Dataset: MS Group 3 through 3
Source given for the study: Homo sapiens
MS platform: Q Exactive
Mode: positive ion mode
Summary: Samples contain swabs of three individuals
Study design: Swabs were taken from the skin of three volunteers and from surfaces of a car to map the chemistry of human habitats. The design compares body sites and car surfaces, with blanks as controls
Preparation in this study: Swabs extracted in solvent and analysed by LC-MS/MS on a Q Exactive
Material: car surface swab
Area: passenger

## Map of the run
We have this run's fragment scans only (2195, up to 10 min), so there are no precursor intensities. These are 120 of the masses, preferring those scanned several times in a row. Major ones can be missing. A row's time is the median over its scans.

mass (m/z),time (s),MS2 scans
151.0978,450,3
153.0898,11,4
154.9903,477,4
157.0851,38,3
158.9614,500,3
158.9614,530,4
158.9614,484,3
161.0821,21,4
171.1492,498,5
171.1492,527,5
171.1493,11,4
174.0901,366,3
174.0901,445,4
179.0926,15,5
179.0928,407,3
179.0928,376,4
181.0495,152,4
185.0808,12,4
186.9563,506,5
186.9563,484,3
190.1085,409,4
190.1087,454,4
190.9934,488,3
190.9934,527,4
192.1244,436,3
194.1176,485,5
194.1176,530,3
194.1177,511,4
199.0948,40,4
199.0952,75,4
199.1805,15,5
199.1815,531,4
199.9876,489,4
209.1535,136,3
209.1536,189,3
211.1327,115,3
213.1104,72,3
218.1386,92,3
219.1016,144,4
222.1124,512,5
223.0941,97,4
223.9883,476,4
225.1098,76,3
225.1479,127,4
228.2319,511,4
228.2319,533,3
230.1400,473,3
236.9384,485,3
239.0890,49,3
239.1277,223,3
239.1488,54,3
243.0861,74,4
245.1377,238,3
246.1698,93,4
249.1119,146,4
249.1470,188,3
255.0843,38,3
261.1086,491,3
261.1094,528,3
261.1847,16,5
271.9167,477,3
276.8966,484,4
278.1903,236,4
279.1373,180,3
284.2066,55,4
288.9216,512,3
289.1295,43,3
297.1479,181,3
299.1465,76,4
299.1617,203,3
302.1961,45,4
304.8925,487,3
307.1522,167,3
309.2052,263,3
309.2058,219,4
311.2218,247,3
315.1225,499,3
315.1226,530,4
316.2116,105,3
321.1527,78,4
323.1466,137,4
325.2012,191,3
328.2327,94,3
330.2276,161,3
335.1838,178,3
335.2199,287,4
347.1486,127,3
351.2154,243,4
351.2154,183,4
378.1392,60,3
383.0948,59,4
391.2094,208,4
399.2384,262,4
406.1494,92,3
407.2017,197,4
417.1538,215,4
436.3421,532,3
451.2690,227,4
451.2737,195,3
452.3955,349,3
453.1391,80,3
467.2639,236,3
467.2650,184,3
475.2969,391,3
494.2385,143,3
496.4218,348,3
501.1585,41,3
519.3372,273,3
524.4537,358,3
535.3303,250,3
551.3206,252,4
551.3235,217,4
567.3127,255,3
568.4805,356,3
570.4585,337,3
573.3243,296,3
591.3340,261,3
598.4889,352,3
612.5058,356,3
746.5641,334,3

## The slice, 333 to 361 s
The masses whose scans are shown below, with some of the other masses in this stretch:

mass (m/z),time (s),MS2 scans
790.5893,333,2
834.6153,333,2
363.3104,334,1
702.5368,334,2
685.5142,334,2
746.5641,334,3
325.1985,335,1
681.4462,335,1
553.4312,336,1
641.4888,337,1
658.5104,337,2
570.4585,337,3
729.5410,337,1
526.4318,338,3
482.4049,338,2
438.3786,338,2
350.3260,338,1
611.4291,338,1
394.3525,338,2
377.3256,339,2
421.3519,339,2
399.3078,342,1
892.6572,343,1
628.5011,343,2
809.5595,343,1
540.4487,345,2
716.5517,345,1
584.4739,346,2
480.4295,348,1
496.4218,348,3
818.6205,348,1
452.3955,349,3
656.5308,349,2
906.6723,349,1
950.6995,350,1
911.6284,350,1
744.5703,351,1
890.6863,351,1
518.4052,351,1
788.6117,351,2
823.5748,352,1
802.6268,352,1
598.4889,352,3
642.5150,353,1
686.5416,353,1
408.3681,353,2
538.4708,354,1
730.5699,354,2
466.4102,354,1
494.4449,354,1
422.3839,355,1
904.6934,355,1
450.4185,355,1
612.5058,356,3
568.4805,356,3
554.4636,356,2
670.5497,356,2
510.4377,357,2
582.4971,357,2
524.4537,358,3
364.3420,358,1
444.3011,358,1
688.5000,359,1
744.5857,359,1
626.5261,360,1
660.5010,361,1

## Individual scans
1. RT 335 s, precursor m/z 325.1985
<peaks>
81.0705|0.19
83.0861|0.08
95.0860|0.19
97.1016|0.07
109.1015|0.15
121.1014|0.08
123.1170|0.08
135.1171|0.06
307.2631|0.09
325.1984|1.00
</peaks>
Low-mass fragments fit 135.1171 C10H15+, 123.1170 C9H15+, 109.1015 C8H13+, 97.1016 C7H13+, 95.0860 C7H11+, 83.0861 C6H11+, 81.0705 C6H9+. No confident formula. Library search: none.

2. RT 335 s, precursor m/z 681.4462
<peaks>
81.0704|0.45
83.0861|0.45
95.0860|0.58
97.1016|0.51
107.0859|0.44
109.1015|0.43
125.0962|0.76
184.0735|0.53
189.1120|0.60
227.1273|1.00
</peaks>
Low-mass fragments fit 109.1015 C8H13+, 107.0859 C8H11+, 97.1016 C7H13+, 95.0860 C7H11+, 83.0861 C6H11+, 81.0704 C6H9+. No confident formula. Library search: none.

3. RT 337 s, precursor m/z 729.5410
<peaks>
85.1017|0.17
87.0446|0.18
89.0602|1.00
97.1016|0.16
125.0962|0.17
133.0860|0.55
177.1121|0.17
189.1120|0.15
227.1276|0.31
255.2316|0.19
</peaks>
Low-mass fragments fit 133.0860 C6H13O3+, 97.1016 C7H13+, 89.0602 C4H9O2+, 87.0446 C4H7O2+, 85.1017 C6H13+. No confident formula. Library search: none.

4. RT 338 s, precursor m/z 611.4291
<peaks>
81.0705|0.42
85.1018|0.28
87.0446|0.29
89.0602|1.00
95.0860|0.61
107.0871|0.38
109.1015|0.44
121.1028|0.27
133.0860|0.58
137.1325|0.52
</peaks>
Low-mass fragments fit 137.1325 C10H17+, 133.0860 C6H13O3+, 109.1015 C8H13+, 95.0860 C7H11+, 89.0602 C4H9O2+, 87.0446 C4H7O2+, 85.1018 C6H13+, 81.0705 C6H9+. No confident formula. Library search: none.

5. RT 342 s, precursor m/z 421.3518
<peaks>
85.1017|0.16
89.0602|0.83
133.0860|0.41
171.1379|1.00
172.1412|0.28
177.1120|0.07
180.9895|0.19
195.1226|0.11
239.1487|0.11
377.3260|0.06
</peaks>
C23H49O6+; most likely C23H48O6 as [M+H]+. No structure assigned.
Annotated peaks:
377.3260: C21H45O5+
239.1487: C10H23O6+
195.1226: C8H19O5+
171.1379: C10H19O2+
85.1017: C6H13+
Possible structures for C23H48O6 [M+H]+ (probability):
2-[2-[2-[2-(2-tridecoxyethoxy)ethoxy]ethoxy]ethoxy]ethanol, CCCCCCCCCCCCCOCCOCCOCCOCCOCCO 26%
something else 74%

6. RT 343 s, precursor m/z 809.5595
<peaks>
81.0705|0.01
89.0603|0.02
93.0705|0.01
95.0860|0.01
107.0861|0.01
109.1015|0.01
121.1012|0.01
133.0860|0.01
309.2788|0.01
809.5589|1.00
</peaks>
C40H82NaO14+; most likely C40H82O14 as [M+Na]+. No structure assigned. Likely class: Organooxygen compounds. This ion alone may not settle the call.
Annotated peaks:
809.5589: C40H82NaO14+ (precursor)
309.2788: C20H37O2+
133.0860: C6H13O3+
109.1015: C8H13+
107.0861: C8H11+
95.0860: C7H11+
93.0705: C7H9+
89.0603: C4H9O2+
81.0705: C6H9+

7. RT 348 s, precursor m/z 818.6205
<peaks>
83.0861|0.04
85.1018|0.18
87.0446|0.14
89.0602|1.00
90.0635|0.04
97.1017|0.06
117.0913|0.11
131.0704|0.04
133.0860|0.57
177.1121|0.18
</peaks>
Tentatively CCCCCCCCCCCCCCCOCCOCCOCCOCCOCCOCCOCCOCCOCCOCCOCCOCCOCCO or a related isomer (C41H84O14, [M+NH4]+).
Annotated peaks:
177.1121: C8H17O4+
133.0860: C6H13O3+
131.0704: C6H11O3+
117.0913: C6H13O2+
97.1017: C7H13+
89.0602: C4H9O2+
87.0446: C4H7O2+
85.1018: C6H13+

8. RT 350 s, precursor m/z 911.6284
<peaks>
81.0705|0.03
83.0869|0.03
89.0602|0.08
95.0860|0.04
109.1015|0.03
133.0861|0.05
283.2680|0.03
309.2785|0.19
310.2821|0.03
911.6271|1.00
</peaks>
C45H92NaO16+; most likely C45H92O16 as [M+Na]+. No structure assigned. This ion alone may not settle the call.
Annotated peaks:
911.6271: C45H92NaO16+ (precursor)
309.2785: C20H37O2+
133.0861: C6H13O3+
109.1015: C8H13+
95.0860: C7H11+
89.0602: C4H9O2+
81.0705: C6H9+

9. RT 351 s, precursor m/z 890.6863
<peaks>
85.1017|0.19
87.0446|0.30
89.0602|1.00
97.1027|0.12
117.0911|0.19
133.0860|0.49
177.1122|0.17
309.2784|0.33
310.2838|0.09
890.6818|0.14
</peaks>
Low-mass fragments fit 133.0860 C6H13O3+, 117.0911 C6H13O2+, 89.0602 C4H9O2+, 87.0446 C4H7O2+, 85.1017 C6H13+. No confident formula. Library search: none.

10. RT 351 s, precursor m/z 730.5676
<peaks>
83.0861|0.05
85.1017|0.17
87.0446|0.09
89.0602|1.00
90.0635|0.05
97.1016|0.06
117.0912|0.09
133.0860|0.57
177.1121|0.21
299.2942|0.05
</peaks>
Tentatively CCCCCCCCCCCCCCCOCCOCCOCCOCCOCCOCCOCCOCCOCCOCCOCCO or a related isomer (C37H76O12, [M+NH4]+). Likely class: Organooxygen compounds.
Annotated peaks:
299.2942: C19H39O2+
177.1121: C8H17O4+
133.0860: C6H13O3+
117.0912: C6H13O2+
97.1016: C7H13+
89.0602: C4H9O2+
87.0446: C4H7O2+
85.1017: C6H13+
83.0861: C6H11+
Possible structures for C37H76O12 [M+NH4]+ (probability):
CCCCCCCCCCCCCCCOCCOCCOCCOCCOCCOCCOCCOCCOCCOCCOCCO 41%
something else 59%

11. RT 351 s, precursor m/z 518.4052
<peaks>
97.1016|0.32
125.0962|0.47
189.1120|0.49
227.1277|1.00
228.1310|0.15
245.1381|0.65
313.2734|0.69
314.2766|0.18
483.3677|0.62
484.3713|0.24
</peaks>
Tentative composition C28H56NO7+.
Annotated peaks:
483.3677: C28H51O6+
313.2734: C19H37O3+
245.1381: C12H21O5+
227.1277: C12H19O4+
189.1120: C9H17O4+
97.1016: C7H13+

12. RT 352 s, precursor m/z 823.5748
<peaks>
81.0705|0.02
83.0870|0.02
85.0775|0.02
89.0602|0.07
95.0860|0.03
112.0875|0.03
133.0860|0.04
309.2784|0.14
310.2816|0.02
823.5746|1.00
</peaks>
Appears at about the same time as scan 7, and together they fit one molecule, C41H84O14, as [M+NH4]+ there and [M+Na]+ here. That would make the ion C41H84NaO14+.
Annotated peaks:
823.5746: C41H84NaO14+ (precursor)
309.2784: C20H37O2+
133.0860: C6H13O3+
95.0860: C7H11+
89.0602: C4H9O2+
81.0705: C6H9+

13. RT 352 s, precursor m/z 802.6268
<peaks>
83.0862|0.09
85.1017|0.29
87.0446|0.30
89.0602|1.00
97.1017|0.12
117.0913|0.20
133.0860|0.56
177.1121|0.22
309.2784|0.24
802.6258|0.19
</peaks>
Tentatively CCCCCCCCCCCCCCCCCOCCOCCOCCOCCOCCOCCOCCOCCOCCOCCOCCOCCO or a related isomer (C41H84O13, [M+NH4]+). Likely class: Organooxygen compounds.
Annotated peaks:
802.6258: C41H88NO13+ (precursor)
309.2784: C20H37O2+
177.1121: C8H17O4+
133.0860: C6H13O3+
117.0913: C6H13O2+
97.1017: C7H13+
89.0602: C4H9O2+
87.0446: C4H7O2+
85.1017: C6H13+
83.0862: C6H11+

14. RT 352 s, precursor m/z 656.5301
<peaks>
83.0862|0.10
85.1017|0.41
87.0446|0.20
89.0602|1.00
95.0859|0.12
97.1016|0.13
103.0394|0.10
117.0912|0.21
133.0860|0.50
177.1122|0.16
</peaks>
Tentatively CCCCCCCCCCCCCCCCOCCOCCOCCOCCOCCOCCOCCOCCOCCO or a related isomer (C34H70O10, [M+NH4]+). Likely class: Organooxygen compounds.
Annotated peaks:
117.0912: C6H13O2+
103.0394: C4H7O3+
97.1016: C7H13+
95.0859: C7H11+
87.0446: C4H7O2+
85.1017: C6H13+
83.0862: C6H11+

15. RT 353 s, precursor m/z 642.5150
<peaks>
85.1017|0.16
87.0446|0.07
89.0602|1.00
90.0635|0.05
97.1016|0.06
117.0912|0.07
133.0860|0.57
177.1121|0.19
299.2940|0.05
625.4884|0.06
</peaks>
Tentatively CCCCCCCCCCCCCCCOCCOCCOCCOCCOCCOCCOCCOCCOCCO or a related isomer (C33H68O10, [M+NH4]+). Likely class: Organooxygen compounds.
Annotated peaks:
625.4884: C33H69O10+
299.2940: C19H39O2+
177.1121: C8H17O4+
133.0860: C6H13O3+
117.0912: C6H13O2+
97.1016: C7H13+
89.0602: C4H9O2+
87.0446: C4H7O2+
85.1017: C6H13+

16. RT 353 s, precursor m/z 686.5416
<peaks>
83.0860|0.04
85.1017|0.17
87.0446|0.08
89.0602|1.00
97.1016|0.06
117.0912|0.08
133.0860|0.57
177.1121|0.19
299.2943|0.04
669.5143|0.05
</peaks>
Tentatively CCCCCCCCCCCCCCCOCCOCCOCCOCCOCCOCCOCCOCCOCCOCCO or a related isomer (C35H72O11, [M+NH4]+). Likely class: Organooxygen compounds.
Annotated peaks:
669.5143: C35H73O11+
299.2943: C19H39O2+
177.1121: C8H17O4+
133.0860: C6H13O3+
117.0912: C6H13O2+
97.1016: C7H13+
89.0602: C4H9O2+
87.0446: C4H7O2+
85.1017: C6H13+
83.0860: C6H11+
Possible structures for C35H72O11 [M+NH4]+ (probability):
CCCCCCCCCCCCCCCOCCOCCOCCOCCOCCOCCOCCOCCOCCOCCO 37%
something else 63%

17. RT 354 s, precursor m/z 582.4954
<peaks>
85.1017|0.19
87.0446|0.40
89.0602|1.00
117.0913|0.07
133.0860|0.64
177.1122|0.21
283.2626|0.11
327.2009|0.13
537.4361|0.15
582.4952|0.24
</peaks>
C31H68NO8+; most likely C31H64O8 as [M+NH4]+. No structure assigned.
Annotated peaks:
582.4952: C31H68NO8+ (precursor)
537.4361: C29H61O8+
327.2009: C14H31O8+
283.2626: C18H35O2+
117.0913: C6H13O2+
87.0446: C4H7O2+
85.1017: C6H13+
Possible structures for C31H64O8 [M+NH4]+ (probability):
CCCCCCCCCCCCCCCCCOCCOCCOCCOCCOCCOCCOCCO 46%
something else 54%

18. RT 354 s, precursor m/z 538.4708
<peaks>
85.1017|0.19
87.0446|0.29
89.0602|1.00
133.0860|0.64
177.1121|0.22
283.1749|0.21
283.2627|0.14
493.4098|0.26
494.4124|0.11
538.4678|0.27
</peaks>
Low-mass fragments fit 133.0860 C6H13O3+, 89.0602 C4H9O2+, 87.0446 C4H7O2+, 85.1017 C6H13+. No confident formula. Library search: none.

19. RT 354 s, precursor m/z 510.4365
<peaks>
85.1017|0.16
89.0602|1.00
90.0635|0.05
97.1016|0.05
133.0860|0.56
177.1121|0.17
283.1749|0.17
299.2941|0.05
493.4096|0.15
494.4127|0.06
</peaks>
Tentatively CCCCCCCCCCCCCCCOCCOCCOCCOCCOCCOCCO or a related isomer (C27H56O7, [M+NH4]+). Likely class: Organooxygen compounds.
Annotated peaks:
493.4096: C27H57O7+
283.1749: C12H27O7+
97.1016: C7H13+
85.1017: C6H13+

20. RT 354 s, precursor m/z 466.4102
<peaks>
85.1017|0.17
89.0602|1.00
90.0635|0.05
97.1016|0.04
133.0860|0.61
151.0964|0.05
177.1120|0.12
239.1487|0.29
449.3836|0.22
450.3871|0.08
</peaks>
Tentatively CCCCCCCCCCCCCCCOCCOCCOCCOCCOCCO or a related isomer (C25H52O6, [M+NH4]+). Likely class: Organooxygen compounds.
Annotated peaks:
449.3836: C25H53O6+
239.1487: C10H23O6+
151.0964: C6H15O4+
97.1016: C7H13+
85.1017: C6H13+

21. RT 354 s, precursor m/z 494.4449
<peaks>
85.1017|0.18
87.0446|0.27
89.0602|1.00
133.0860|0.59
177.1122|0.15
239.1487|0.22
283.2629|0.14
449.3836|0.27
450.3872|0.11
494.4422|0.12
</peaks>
Low-mass fragments fit 133.0860 C6H13O3+, 89.0602 C4H9O2+, 87.0446 C4H7O2+, 85.1017 C6H13+. No confident formula. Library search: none.

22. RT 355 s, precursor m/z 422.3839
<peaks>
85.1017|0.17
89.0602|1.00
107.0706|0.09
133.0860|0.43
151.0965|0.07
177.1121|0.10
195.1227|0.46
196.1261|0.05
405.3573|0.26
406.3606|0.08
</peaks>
Tentatively 2-[2-[2-(2-pentadecoxyethoxy)ethoxy]ethoxy]ethanol, CCCCCCCCCCCCCCCOCCOCCOCCOCCO or a related isomer (C23H48O5, [M+NH4]+). Likely class: Organooxygen compounds.
Annotated peaks:
405.3573: C23H49O5+
195.1227: C8H19O5+
151.0965: C6H15O4+
107.0706: C4H11O3+
85.1017: C6H13+

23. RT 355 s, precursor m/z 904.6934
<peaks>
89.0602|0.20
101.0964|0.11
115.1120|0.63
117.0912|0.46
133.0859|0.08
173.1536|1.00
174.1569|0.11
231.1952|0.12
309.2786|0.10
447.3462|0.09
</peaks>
Tentative composition C46H98NO15+.
Annotated peaks:
447.3462: C28H47O4+
309.2786: C20H37O2+
231.1952: C13H27O3+
173.1536: C10H21O2+
133.0859: C6H13O3+
117.0912: C6H13O2+
115.1120: C7H15O+
101.0964: C6H13O+
89.0602: C4H9O2+
Possible structures for C46H94O15 [M+NH4]+ (probability):
CCCCOCC(C)OCC(C)OCC(C)OCC(C)OCC(C)OCC(C)OCC(C)OCC(C)OCC(C)OCC(C)OCC(C)OCC(C)OCC(C)OCC(C)O 43%
CCCCOC(C)COC(C)COC(C)COC(C)COC(C)COC(C)COC(C)COC(C)COC(C)COC(C)COC(C)COC(C)COC(C)COC(C)CO 9%
something else 48%

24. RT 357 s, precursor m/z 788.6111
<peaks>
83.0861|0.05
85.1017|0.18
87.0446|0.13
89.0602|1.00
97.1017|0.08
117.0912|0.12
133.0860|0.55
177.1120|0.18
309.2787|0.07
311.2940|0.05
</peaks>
Tentatively CCCCCCCCCCCCCCCCOCCOCCOCCOCCOCCOCCOCCOCCOCCOCCOCCOCCO or a related isomer (C40H82O13, [M+NH4]+). Likely class: Organooxygen compounds.
Annotated peaks:
311.2940: C20H39O2+
309.2787: C20H37O2+
177.1120: C8H17O4+
133.0860: C6H13O3+
117.0912: C6H13O2+
97.1017: C7H13+
89.0602: C4H9O2+
87.0446: C4H7O2+
85.1017: C6H13+
83.0861: C6H11+
Possible structures for C40H82O13 [M+NH4]+ (probability):
CCCCCCCCCCCCCCCCOCCOCCOCCOCCOCCOCCOCCOCCOCCOCCOCCOCCO 38%
CCCCCCCCC(CCCCCC)COCCOCCOCCOCCOCCOCCOCCOCCOCCOCCOCCOCCO 5%
CCCCCCCCCCCCC(CC)COCCOCCOCCOCCOCCOCCOCCOCCOCCOCCOCCOCCO 4%
something else 53%

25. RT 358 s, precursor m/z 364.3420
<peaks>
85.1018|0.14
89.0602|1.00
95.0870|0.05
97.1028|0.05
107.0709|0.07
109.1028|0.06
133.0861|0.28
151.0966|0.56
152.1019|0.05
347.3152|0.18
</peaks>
Tentatively 2-[2-(2-tetradecoxyethoxy)ethoxy]ethanol, CCCCCCCCCCCCCCOCCOCCOCCO or a related isomer (C20H42O4, [M+NH4]+). Likely class: Organooxygen compounds.
Annotated peaks:
347.3152: C20H43O4+
151.0966: C6H15O4+
107.0709: C4H11O3+
85.1018: C6H13+

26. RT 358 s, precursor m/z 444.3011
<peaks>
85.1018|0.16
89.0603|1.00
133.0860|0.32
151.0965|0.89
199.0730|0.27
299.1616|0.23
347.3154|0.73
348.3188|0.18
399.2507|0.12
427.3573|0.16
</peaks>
Low-mass fragments fit 133.0860 C6H13O3+, 89.0603 C4H9O2+, 85.1018 C6H13+. No confident formula. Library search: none.

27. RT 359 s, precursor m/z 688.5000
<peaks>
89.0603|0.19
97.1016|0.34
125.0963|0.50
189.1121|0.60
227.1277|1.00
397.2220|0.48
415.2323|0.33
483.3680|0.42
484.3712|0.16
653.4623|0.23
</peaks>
Tentative composition C37H70NO10+.
Annotated peaks:
653.4623: C37H65O9+
483.3680: C28H51O6+
415.2323: C21H35O8+
227.1277: C12H19O4+
189.1121: C9H17O4+
97.1016: C7H13+

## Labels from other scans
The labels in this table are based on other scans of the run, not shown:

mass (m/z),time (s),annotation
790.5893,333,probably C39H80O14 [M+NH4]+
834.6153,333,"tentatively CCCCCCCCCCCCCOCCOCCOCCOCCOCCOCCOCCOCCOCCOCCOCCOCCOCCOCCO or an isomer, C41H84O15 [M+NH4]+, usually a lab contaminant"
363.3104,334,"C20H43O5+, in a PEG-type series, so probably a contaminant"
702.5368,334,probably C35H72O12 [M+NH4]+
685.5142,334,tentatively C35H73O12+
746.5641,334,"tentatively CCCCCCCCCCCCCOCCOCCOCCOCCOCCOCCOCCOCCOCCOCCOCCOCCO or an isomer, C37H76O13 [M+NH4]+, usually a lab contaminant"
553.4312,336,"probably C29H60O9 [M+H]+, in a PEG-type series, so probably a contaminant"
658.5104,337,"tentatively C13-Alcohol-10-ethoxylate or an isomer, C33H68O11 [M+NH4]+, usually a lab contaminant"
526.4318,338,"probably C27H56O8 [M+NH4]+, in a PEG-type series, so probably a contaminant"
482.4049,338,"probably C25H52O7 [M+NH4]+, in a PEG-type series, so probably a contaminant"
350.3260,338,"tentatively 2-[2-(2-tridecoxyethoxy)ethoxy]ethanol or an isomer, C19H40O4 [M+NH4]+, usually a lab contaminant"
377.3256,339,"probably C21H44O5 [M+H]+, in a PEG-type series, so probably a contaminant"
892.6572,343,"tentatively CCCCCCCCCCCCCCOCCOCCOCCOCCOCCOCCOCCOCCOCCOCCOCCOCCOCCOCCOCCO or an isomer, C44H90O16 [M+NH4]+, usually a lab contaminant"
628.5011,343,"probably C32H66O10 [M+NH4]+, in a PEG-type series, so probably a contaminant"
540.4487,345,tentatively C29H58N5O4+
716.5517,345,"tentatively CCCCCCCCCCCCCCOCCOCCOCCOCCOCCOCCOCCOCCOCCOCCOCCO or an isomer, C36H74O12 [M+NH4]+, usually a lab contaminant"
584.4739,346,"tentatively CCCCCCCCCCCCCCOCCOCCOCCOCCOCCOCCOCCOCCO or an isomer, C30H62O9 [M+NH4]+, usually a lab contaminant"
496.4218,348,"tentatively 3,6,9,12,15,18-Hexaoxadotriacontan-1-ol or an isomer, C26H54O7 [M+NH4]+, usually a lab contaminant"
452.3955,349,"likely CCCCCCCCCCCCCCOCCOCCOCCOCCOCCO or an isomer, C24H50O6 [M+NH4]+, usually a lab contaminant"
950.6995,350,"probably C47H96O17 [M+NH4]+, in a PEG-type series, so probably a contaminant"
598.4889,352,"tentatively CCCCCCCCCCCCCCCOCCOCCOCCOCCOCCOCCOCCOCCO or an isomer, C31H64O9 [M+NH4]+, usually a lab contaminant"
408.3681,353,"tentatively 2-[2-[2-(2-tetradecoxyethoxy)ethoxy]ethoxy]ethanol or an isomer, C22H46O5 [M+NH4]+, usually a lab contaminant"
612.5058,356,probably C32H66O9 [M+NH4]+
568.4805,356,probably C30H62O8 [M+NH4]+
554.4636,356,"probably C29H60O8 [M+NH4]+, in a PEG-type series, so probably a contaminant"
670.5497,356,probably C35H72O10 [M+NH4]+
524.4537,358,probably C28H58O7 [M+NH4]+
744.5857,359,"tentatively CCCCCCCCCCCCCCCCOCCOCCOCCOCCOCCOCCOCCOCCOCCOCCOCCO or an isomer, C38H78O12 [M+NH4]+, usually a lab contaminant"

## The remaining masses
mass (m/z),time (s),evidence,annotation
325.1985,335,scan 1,unknown
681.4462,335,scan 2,unknown
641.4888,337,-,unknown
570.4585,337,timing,"probably [M+NH4]+ of the molecule that gives 553.4312 (C29H60O9), in a PEG-type series, so probably a contaminant"
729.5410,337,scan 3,unknown
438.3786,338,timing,"probably [M+NH4]+ of the molecule that gives 421.3519 (C23H48O6), in a PEG-type series, so probably a contaminant"
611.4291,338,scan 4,unknown
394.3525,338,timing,"probably [M+NH4]+ of the molecule that gives 377.3256 (C21H44O5), in a PEG-type series, so probably a contaminant"
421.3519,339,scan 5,"probably C23H48O6 [M+H]+, in a PEG-type series, so probably a contaminant"
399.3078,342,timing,"probably [M+Na]+ of the molecule that gives 377.3256 (C21H44O5), in a PEG-type series, so probably a contaminant"
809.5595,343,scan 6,probably C40H82O14 [M+Na]+
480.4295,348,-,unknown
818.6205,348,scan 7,"tentatively CCCCCCCCCCCCCCCOCCOCCOCCOCCOCCOCCOCCOCCOCCOCCOCCOCCOCCO or an isomer, C41H84O14 [M+NH4]+, usually a lab contaminant"
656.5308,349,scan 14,"tentatively CCCCCCCCCCCCCCCCOCCOCCOCCOCCOCCOCCOCCOCCOCCO or an isomer, C34H70O10 [M+NH4]+, usually a lab contaminant"
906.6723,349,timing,probably [M+NH4]+ of the molecule that gives 911.6284 (C45H92O16)
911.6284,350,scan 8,probably C45H92O16 [M+Na]+
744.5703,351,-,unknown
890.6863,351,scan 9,unknown
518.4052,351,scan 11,tentatively C28H56NO7+
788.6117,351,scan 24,"tentatively CCCCCCCCCCCCCCCCOCCOCCOCCOCCOCCOCCOCCOCCOCCOCCOCCOCCO or an isomer, C40H82O13 [M+NH4]+, usually a lab contaminant"
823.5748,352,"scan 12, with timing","probably [M+Na]+ of the molecule that gives 818.6205 (C41H84O14), usually a lab contaminant"
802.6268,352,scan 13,"tentatively CCCCCCCCCCCCCCCCCOCCOCCOCCOCCOCCOCCOCCOCCOCCOCCOCCOCCO or an isomer, C41H84O13 [M+NH4]+, usually a lab contaminant"
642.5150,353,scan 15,"tentatively CCCCCCCCCCCCCCCOCCOCCOCCOCCOCCOCCOCCOCCOCCO or an isomer, C33H68O10 [M+NH4]+, usually a lab contaminant"
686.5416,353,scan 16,"tentatively CCCCCCCCCCCCCCCOCCOCCOCCOCCOCCOCCOCCOCCOCCOCCO or an isomer, C35H72O11 [M+NH4]+, usually a lab contaminant"
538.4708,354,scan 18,unknown
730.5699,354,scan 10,"tentatively CCCCCCCCCCCCCCCOCCOCCOCCOCCOCCOCCOCCOCCOCCOCCOCCO or an isomer, C37H76O12 [M+NH4]+, usually a lab contaminant"
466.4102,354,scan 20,"tentatively CCCCCCCCCCCCCCCOCCOCCOCCOCCOCCO or an isomer, C25H52O6 [M+NH4]+, usually a lab contaminant"
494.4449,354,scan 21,unknown
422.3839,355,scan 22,"tentatively 2-[2-[2-(2-pentadecoxyethoxy)ethoxy]ethoxy]ethanol or an isomer, C23H48O5 [M+NH4]+, usually a lab contaminant"
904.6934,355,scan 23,tentatively C46H98NO15+
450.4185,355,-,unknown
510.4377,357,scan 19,"tentatively CCCCCCCCCCCCCCCOCCOCCOCCOCCOCCOCCO or an isomer, C27H56O7 [M+NH4]+, usually a lab contaminant"
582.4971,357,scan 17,probably C31H64O8 [M+NH4]+
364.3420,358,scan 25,"tentatively 2-[2-(2-tetradecoxyethoxy)ethoxy]ethanol or an isomer, C20H42O4 [M+NH4]+, usually a lab contaminant"
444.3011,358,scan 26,unknown
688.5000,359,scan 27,tentatively C37H70NO10+
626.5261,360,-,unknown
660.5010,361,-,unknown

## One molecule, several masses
- At 336 s, 2 masses probably come from one molecule, C29H60O9, in a PEG-type series, so probably a contaminant: 553.4312 [M+H]+ and 570.4585 [M+NH4]+.
- At 339 s, 3 masses probably come from one molecule, C21H44O5, in a PEG-type series, so probably a contaminant: 377.3256 [M+H]+, 399.3078 [M+Na]+ and 394.3525 [M+NH4]+.
- At 339 s, 2 masses probably come from one molecule, C23H48O6, in a PEG-type series, so probably a contaminant: 421.3519 [M+H]+ and 438.3786 [M+NH4]+.
- At 348 s, 2 masses probably come from one molecule, tentatively CCCCCCCCCCCCCCCOCCOCCOCCOCCOCCOCCOCCOCCOCCOCCOCCOCCOCCO or an isomer (C41H84O14), usually a lab contaminant: 818.6205 [M+NH4]+ and 823.5748 [M+Na]+.
- At 350 s, 2 masses probably come from one molecule, C45H92O16: 911.6284 [M+Na]+ and 906.6723 [M+NH4]+.